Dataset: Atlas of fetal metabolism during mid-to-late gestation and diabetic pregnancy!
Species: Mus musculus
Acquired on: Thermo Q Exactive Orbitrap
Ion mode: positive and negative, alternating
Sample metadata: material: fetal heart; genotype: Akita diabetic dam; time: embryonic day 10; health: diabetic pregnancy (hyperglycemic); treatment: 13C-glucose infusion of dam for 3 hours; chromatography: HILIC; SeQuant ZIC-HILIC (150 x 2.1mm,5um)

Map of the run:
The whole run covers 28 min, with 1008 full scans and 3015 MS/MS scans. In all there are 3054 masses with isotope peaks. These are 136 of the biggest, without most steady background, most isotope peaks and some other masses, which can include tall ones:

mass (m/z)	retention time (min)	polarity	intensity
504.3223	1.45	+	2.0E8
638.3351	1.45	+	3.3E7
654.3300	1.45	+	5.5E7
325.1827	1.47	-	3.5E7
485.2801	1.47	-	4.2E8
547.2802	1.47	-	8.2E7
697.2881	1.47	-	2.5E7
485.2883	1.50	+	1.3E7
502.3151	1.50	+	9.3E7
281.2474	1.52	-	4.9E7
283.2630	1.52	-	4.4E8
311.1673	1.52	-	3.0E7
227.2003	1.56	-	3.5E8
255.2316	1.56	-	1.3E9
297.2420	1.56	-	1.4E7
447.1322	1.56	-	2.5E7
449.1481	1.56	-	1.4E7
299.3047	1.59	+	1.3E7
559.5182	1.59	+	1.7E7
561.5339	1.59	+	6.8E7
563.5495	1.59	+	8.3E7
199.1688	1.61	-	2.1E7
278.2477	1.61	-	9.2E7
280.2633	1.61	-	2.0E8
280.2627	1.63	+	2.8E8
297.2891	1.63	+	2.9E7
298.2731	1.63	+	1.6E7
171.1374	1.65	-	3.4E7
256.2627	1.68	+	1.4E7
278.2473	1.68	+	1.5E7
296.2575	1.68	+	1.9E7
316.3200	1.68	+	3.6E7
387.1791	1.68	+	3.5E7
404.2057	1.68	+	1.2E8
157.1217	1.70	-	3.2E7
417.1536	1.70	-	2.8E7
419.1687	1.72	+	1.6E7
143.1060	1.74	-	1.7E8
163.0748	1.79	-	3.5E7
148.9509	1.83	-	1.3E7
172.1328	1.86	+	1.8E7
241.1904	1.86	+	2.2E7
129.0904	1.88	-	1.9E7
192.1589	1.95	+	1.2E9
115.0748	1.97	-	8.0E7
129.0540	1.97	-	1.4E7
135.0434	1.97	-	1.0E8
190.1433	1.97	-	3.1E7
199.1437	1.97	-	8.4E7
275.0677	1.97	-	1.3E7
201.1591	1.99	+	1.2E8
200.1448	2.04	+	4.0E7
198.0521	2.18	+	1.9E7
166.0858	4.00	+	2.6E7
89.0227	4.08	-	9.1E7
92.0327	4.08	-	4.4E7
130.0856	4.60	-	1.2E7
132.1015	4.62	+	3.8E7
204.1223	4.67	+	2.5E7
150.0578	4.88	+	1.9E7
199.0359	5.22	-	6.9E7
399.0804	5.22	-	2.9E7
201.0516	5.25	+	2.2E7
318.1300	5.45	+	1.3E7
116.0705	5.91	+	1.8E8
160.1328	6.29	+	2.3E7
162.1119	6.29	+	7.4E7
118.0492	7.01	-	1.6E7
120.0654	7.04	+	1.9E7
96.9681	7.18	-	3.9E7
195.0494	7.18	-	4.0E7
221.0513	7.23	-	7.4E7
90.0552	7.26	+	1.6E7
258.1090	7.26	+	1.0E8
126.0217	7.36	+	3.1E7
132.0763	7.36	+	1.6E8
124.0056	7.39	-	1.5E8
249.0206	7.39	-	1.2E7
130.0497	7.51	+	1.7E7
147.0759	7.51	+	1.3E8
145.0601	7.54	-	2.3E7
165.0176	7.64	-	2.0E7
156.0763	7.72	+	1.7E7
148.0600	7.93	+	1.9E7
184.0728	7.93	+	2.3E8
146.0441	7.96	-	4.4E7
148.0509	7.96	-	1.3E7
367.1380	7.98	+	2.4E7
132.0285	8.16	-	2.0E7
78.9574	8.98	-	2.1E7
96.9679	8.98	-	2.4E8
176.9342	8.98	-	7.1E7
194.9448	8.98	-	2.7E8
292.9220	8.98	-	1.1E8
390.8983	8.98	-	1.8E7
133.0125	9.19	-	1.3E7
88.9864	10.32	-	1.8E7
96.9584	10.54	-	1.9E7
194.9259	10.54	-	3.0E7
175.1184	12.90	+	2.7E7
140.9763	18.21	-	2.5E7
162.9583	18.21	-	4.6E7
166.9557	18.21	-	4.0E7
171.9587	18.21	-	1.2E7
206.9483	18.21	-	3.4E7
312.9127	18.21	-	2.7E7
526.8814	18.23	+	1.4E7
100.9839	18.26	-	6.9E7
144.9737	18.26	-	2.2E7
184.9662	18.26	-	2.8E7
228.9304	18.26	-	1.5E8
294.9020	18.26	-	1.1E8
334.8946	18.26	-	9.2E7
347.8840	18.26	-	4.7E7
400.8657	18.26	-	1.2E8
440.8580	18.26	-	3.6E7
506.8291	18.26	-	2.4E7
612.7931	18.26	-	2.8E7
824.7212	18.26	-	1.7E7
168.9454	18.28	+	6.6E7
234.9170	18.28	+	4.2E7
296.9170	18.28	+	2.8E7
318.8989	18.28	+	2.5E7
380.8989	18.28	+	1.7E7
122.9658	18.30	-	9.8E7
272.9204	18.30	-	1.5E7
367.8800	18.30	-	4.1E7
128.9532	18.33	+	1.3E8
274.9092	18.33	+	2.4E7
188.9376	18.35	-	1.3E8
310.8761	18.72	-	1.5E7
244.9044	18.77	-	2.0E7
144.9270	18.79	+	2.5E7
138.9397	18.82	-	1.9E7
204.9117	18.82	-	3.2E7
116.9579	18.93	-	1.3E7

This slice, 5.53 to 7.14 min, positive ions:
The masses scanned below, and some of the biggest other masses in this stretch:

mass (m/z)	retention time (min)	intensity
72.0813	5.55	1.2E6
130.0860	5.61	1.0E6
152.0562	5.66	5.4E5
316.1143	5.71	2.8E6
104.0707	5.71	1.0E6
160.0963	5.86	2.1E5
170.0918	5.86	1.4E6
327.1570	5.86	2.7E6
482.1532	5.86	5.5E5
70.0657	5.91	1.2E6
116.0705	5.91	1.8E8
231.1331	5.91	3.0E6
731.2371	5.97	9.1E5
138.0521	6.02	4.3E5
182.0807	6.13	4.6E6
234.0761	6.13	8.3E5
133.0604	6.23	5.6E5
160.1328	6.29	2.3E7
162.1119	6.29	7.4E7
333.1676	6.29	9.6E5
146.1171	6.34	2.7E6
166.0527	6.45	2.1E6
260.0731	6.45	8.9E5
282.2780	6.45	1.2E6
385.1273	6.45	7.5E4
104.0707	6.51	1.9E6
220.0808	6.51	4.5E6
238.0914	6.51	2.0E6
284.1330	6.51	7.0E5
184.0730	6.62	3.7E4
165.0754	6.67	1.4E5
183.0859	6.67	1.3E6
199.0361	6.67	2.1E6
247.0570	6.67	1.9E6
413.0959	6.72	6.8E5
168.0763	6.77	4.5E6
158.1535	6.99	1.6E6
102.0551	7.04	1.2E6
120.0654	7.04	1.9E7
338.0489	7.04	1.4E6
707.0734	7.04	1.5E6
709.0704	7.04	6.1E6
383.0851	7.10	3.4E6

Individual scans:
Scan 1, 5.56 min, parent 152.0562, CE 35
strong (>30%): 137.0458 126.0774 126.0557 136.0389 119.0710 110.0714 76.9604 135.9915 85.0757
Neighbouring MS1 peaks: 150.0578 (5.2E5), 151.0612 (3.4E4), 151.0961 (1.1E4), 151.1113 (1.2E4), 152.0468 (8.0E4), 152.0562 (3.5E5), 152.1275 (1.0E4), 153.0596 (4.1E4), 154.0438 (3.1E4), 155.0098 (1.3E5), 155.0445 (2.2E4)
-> Ion formula probably C5H6N5O+. Much of the strong signal is not assigned to this ion.

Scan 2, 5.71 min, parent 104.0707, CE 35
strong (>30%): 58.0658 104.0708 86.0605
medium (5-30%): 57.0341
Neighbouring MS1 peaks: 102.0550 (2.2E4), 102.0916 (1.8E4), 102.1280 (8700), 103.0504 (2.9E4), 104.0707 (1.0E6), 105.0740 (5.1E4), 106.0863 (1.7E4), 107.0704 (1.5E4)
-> [M+H]+ of C4H9NO2, probably 3-aminoisobutanoic acid, CC(CN)C(=O)O.
Fragment ions:
57.0341 = C3H5O+ loss of CH5NO
58.0658 = C3H8N+ loss of CH2O2
86.0605 = C4H8NO+ loss of H2O
104.0708 = C4H10NO2+ precursor
Candidates for C4H9NO2 [M+H]+, with the chance of each:
3-aminoisobutanoic acid, CC(CN)C(=O)O 0.70
other 0.30

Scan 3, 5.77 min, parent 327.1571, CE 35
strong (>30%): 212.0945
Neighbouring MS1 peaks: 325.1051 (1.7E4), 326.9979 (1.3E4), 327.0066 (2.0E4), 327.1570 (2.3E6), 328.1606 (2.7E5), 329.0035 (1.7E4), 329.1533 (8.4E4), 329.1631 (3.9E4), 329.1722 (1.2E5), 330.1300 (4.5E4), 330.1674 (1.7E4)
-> Formula candidates: C12H27N2O6S+, score 0.12.

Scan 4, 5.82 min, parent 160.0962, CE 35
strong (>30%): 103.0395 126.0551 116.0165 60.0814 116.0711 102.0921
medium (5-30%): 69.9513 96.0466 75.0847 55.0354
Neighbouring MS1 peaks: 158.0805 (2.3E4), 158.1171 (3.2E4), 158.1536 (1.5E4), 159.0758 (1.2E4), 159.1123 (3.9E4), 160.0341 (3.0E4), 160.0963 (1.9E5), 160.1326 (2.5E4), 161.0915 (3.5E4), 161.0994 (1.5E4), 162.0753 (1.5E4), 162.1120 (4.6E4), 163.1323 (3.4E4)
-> Ion C7H14NO3+, likely [M+H]+ of C7H13NO3; structure open.
Fragment ions:
60.0814 = C3H10N+ loss of C4H4O3
102.0921 = C5H12NO+ loss of C2H2O2
103.0395 = C4H7O3+ loss of C3H7N
116.0711 = C5H10NO2+ loss of C2H4O
126.0551 = C6H8NO2+
Candidates for C7H13NO3 [M+H]+, with the chance of each:
3-Dehydrocarnitine, C[N+](C)(C)CC(=O)CC(=O)[O-] 0.28
other 0.72

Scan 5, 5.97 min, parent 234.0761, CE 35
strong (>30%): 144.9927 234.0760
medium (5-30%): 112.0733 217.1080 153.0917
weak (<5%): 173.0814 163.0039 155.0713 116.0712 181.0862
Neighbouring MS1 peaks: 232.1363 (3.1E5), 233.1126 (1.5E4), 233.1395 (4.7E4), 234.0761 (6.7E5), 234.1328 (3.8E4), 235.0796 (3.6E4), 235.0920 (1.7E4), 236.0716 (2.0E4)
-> [M+Na]+ of C7H17NO4S; best candidate, uncertain: C[N+](C)(CCO)CCCS(=O)(=O)[O-].
Fragment ions:
112.0733 = C4H11NNaO+ loss of C3H6O3S
144.9927 = C3H6NaO3S+ loss of C4H11NO
234.0760 = C7H17NNaO4S+ precursor
Candidates for C7H17NO4S [M+Na]+, with the chance of each:
C[N+](C)(CCO)CCCS(=O)(=O)[O-] 0.58
other 0.42

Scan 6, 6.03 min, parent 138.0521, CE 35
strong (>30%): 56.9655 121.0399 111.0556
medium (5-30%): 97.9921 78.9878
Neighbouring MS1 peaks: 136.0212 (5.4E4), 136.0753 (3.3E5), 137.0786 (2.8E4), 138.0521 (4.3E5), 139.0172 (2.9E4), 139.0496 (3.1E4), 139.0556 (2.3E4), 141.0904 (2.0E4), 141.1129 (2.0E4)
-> Composition C5H9NNaO2+; not identified further. This ion alone may not settle the call. Much of the strong signal is not assigned to this ion.

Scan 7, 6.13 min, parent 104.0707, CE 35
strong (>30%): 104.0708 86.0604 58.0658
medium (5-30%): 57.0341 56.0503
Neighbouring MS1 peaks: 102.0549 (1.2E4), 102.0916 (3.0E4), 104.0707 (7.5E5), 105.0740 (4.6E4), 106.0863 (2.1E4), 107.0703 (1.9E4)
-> [M+H]+ of C4H9NO2; best candidate, uncertain: 3-aminoisobutanoic acid, CC(CN)C(=O)O.
Fragment ions:
56.0503 = C3H6N+ loss of CH4O2
57.0341 = C3H5O+ loss of CH5NO
58.0658 = C3H8N+ loss of CH2O2
86.0604 = C4H8NO+ loss of H2O
104.0708 = C4H10NO2+ precursor
Candidates for C4H9NO2 [M+H]+, with the chance of each:
3-aminoisobutanoic acid, CC(CN)C(=O)O 0.69
other 0.31

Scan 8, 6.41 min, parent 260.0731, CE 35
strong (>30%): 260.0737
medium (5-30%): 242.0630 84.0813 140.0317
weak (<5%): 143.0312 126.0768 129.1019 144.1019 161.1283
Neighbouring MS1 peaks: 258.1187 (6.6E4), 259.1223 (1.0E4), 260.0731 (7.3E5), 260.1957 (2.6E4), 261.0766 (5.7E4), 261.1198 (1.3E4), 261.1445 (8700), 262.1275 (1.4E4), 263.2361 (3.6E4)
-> Ion C8H15NNaO7+, likely [M+Na]+ of C8H15NO7; structure open.
Fragment ions:
84.0813 = C5H10N+ loss of C3H5NaO7
140.0317 = C4H7NNaO3+ loss of C4H8O4
143.0312 = C4H8NaO4+ loss of C4H7NO3
242.0630 = C8H13NNaO6+ loss of H2O
260.0737 = C8H15NNaO7+ precursor
Candidates for C8H15NO7 [M+Na]+, with the chance of each:
N-glycolyl-mannosamine, O=CC(NC(=O)CO)C(O)C(O)C(O)CO 0.06
O=C(CO)NC1C(O)OC(CO)C(O)C1O 0.05
O=CC(NCC(=O)O)C(O)C(O)C(O)CO 0.05
N-acetyl-glucosaminic acid, CC(=O)NC(C(=O)O)C(O)C(O)C(O)CO 0.04
other 0.80

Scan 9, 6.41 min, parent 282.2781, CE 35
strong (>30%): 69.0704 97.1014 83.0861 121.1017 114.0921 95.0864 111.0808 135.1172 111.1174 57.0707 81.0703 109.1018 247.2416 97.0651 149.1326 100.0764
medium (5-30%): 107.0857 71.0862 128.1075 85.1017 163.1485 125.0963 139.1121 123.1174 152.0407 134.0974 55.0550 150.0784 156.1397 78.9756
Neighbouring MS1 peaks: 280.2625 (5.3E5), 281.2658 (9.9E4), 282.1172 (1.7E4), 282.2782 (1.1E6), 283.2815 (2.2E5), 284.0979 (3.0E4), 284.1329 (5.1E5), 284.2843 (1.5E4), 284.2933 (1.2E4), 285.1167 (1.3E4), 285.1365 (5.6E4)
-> Ion C18H36NO+, likely [M+H]+ of C18H35NO; structure open. Likely class: Fatty Acyls.
Fragment ions:
55.0550 = C4H7+
57.0707 = C4H9+
69.0704 = C5H9+
71.0862 = C5H11+
81.0703 = C6H9+
83.0861 = C6H11+ loss of C12H25NO
85.1017 = C6H13+ loss of C12H23NO
95.0864 = C7H11+ loss of C11H25NO
97.0651 = C6H9O+ loss of C12H27N
97.1014 = C7H13+ loss of C11H23NO
100.0764 = C5H10NO+ loss of C13H26
107.0857 = C8H11+
109.1018 = C8H13+ loss of C10H23NO
111.0808 = C7H11O+ loss of C11H25N
111.1174 = C8H15+ loss of C10H21NO
114.0921 = C6H12NO+ loss of C12H24
121.1017 = C9H13+
123.1174 = C9H15+ loss of C9H21NO
125.0963 = C8H13O+ loss of C10H23N
128.1075 = C7H14NO+ loss of C11H22
135.1172 = C10H15+
139.1121 = C9H15O+ loss of C9H21N
149.1326 = C11H17+
247.2416 = C18H31+ loss of H2O + NH3

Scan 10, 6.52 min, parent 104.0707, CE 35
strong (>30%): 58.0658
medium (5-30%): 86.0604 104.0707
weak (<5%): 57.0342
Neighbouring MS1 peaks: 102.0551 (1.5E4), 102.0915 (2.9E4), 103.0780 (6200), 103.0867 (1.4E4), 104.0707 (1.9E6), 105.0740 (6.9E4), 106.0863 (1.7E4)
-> [M+H]+ of C4H9NO2, probably 3-aminoisobutanoic acid, CC(CN)C(=O)O.
Fragment ions:
58.0658 = C3H8N+ loss of CH2O2
86.0604 = C4H8NO+ loss of H2O
104.0707 = C4H10NO2+ precursor
Candidates for C4H9NO2 [M+H]+, with the chance of each:
3-aminoisobutanoic acid, CC(CN)C(=O)O 0.70
other 0.30

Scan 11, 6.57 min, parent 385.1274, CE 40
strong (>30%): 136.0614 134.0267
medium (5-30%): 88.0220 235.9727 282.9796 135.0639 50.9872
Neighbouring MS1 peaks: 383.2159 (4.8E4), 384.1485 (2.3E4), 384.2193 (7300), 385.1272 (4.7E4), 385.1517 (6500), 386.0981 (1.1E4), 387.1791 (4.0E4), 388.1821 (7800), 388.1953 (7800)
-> [M+H]+ of C14H20N6O5S, probably S-adenosylhomocysteine, Nc1ncnc2c1ncn2C1OC(CSCCC(N)C(=O)O)C(O)C1O. Likely class: 5'-deoxyribonucleosides.
Fragment ions:
88.0220 = C3H6NS+
134.0267 = C4H8NO2S+ from *SCCC(N)C(=O)O
Candidates for C14H20N6O5S [M+H]+, with the chance of each:
S-adenosylhomocysteine, Nc1ncnc2c1ncn2C1OC(CSCCC(N)C(=O)O)C(O)C1O 0.90
other 0.10

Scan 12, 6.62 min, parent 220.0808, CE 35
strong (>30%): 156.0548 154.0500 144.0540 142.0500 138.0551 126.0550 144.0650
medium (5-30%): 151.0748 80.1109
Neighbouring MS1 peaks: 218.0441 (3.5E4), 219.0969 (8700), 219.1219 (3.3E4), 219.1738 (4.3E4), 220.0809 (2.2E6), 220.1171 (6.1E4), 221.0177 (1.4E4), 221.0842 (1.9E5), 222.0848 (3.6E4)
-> Composition C8H14NO6+; not identified further.
Fragment ions:
126.0550 = C6H8NO2+ loss of C2H6O4
138.0551 = C7H8NO2+
142.0500 = C6H8NO3+ loss of C2H6O3
144.0650 = C6H10NO3+ loss of C2H4O3
154.0500 = C7H8NO3+

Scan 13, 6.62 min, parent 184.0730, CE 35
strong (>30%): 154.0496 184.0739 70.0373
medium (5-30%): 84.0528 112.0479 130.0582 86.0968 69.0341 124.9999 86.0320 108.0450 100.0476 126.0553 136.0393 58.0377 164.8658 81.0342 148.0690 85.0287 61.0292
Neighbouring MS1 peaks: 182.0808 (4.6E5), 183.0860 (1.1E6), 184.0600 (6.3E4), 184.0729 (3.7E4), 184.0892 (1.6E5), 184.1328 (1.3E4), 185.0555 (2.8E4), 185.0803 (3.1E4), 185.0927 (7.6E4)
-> Composition C5H15NO4P+; not identified further. This scan alone may not settle the call. Much of the strong signal is not assigned to this ion. The spectrum may be mixed.

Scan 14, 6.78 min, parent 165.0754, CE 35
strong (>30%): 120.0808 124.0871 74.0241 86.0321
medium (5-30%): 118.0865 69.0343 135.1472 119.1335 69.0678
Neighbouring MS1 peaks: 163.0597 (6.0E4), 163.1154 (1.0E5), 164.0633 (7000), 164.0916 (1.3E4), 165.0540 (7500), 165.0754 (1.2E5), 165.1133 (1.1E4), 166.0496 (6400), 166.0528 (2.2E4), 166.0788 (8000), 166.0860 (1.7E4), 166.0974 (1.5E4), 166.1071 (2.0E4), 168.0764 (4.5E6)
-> No annotation.

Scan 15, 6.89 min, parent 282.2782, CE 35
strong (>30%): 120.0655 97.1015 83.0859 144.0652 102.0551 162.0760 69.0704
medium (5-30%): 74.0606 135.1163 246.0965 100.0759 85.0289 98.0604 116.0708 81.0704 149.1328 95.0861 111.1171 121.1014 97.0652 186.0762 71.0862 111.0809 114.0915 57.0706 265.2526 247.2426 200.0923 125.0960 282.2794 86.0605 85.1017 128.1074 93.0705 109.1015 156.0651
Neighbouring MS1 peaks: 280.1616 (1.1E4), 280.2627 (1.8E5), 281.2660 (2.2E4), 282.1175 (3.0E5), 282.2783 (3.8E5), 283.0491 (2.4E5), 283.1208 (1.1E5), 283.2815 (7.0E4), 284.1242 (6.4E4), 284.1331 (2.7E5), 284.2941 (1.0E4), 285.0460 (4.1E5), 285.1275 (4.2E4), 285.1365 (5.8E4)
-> Composition C18H36NO+; not identified further.
Fragment ions:
57.0706 = C4H9+
69.0704 = C5H9+
71.0862 = C5H11+
74.0606 = C3H8NO+
81.0704 = C6H9+
83.0859 = C6H11+ loss of C12H25NO
85.1017 = C6H13+ loss of C12H23NO
86.0605 = C4H8NO+ loss of C14H28
93.0705 = C7H9+
95.0861 = C7H11+ loss of C11H25NO
97.0652 = C6H9O+ loss of C12H27N
97.1015 = C7H13+ loss of C11H23NO
98.0604 = C5H8NO+ loss of C13H28
100.0759 = C5H10NO+ loss of C13H26
109.1015 = C8H13+ loss of C10H23NO
111.0809 = C7H11O+ loss of C11H25N
111.1171 = C8H15+ loss of C10H21NO
114.0915 = C6H12NO+ loss of C12H24
121.1014 = C9H13+
125.0960 = C8H13O+ loss of C10H23N
128.1074 = C7H14NO+ loss of C11H22
135.1163 = C10H15+
149.1328 = C11H17+
247.2426 = C18H31+ loss of H2O + NH3
265.2526 = C18H33O+ loss of NH3
282.2794 = C18H36NO+ precursor

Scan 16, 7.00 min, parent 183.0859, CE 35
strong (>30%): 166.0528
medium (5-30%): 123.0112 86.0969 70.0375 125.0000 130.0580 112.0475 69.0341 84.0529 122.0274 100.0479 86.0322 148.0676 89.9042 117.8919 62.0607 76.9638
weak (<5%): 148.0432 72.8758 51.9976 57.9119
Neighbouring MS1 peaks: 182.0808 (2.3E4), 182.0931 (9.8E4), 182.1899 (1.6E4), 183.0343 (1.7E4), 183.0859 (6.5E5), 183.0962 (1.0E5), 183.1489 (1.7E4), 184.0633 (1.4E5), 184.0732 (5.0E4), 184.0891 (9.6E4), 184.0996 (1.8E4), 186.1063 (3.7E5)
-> By mass alone: 69.0341 C4H5O+, 62.0607 C2H8NO+.

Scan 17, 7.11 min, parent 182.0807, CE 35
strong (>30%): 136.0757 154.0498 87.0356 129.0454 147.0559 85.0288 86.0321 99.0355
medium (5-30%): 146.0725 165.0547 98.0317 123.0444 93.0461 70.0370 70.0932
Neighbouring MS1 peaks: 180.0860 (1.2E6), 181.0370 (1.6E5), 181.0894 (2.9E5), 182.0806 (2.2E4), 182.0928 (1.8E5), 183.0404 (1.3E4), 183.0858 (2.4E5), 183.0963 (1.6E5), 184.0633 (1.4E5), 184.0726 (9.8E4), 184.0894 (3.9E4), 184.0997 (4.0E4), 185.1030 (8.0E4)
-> Mass differences fit C2H4 to 154.0498, CH2O2 to 136.0757. By mass alone: 136.0757 C8H10NO+, 123.0444 C7H7O2+, 85.0288 C4H5O2+. Possible markers: 136.0757 (tyrosine immonium). The spectrum may be mixed.

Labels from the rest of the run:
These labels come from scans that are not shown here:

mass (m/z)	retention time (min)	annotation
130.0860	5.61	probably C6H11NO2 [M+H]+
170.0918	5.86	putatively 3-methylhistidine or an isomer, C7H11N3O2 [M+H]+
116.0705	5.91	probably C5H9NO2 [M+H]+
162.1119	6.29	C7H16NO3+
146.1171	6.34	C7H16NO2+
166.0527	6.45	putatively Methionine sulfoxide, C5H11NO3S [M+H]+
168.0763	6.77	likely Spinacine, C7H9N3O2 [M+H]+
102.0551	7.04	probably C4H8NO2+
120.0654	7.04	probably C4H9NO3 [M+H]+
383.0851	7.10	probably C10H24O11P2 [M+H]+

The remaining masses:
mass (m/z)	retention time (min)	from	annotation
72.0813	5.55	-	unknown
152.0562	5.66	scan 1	tentatively C5H6N5O+ (the spectrum may be mixed)
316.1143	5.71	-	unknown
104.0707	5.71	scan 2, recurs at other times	likely 3-aminoisobutanoic acid, C4H9NO2 [M+H]+ (perhaps background, or a peak's tail)
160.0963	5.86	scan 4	probably C7H13NO3 [M+H]+
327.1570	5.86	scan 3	unknown
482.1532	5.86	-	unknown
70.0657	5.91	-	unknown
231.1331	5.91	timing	probably [2M+H]+ of the molecule that gives 116.0705 (C5H9NO2)
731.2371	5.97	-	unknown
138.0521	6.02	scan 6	probably C5H9NNaO2+ (the spectrum may be mixed)
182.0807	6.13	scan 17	unknown
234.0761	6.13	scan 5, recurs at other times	tentatively C[N+](C)(CCO)CCCS(=O)(=O)[O-], C7H17NO4S [M+Na]+, usually a lab contaminant (perhaps background, or a peak's tail)
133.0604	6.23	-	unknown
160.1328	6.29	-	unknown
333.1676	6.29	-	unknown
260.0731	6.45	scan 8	probably C8H15NO7 [M+Na]+
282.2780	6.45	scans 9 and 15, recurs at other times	probably C18H35NO [M+H]+ (perhaps background, or a peak's tail)
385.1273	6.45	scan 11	likely S-adenosylhomocysteine, C14H20N6O5S [M+H]+
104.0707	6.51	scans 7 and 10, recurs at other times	likely 3-aminoisobutanoic acid, C4H9NO2 [M+H]+ (perhaps background, or a peak's tail)
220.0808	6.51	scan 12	C8H14NO6+
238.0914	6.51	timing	probably [M+H]+ of the molecule that gives 260.0731 (C8H15NO7)
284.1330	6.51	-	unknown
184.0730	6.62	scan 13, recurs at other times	probably C5H15NO4P+ (the spectrum may be mixed) (perhaps background, or a peak's tail)
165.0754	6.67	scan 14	unknown
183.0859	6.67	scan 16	unknown
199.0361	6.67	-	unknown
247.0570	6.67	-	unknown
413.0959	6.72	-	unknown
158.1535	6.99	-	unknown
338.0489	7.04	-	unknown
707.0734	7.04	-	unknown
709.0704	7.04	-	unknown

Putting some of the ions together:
- At 5.91 min, 2 masses probably come from one molecule, C5H9NO2: 116.0705 [M+H]+ and 231.1331 [2M+H]+.
- At 6.45 min, 2 masses probably come from one molecule, C8H15NO7: 260.0731 [M+Na]+ and 238.0914 [M+H]+.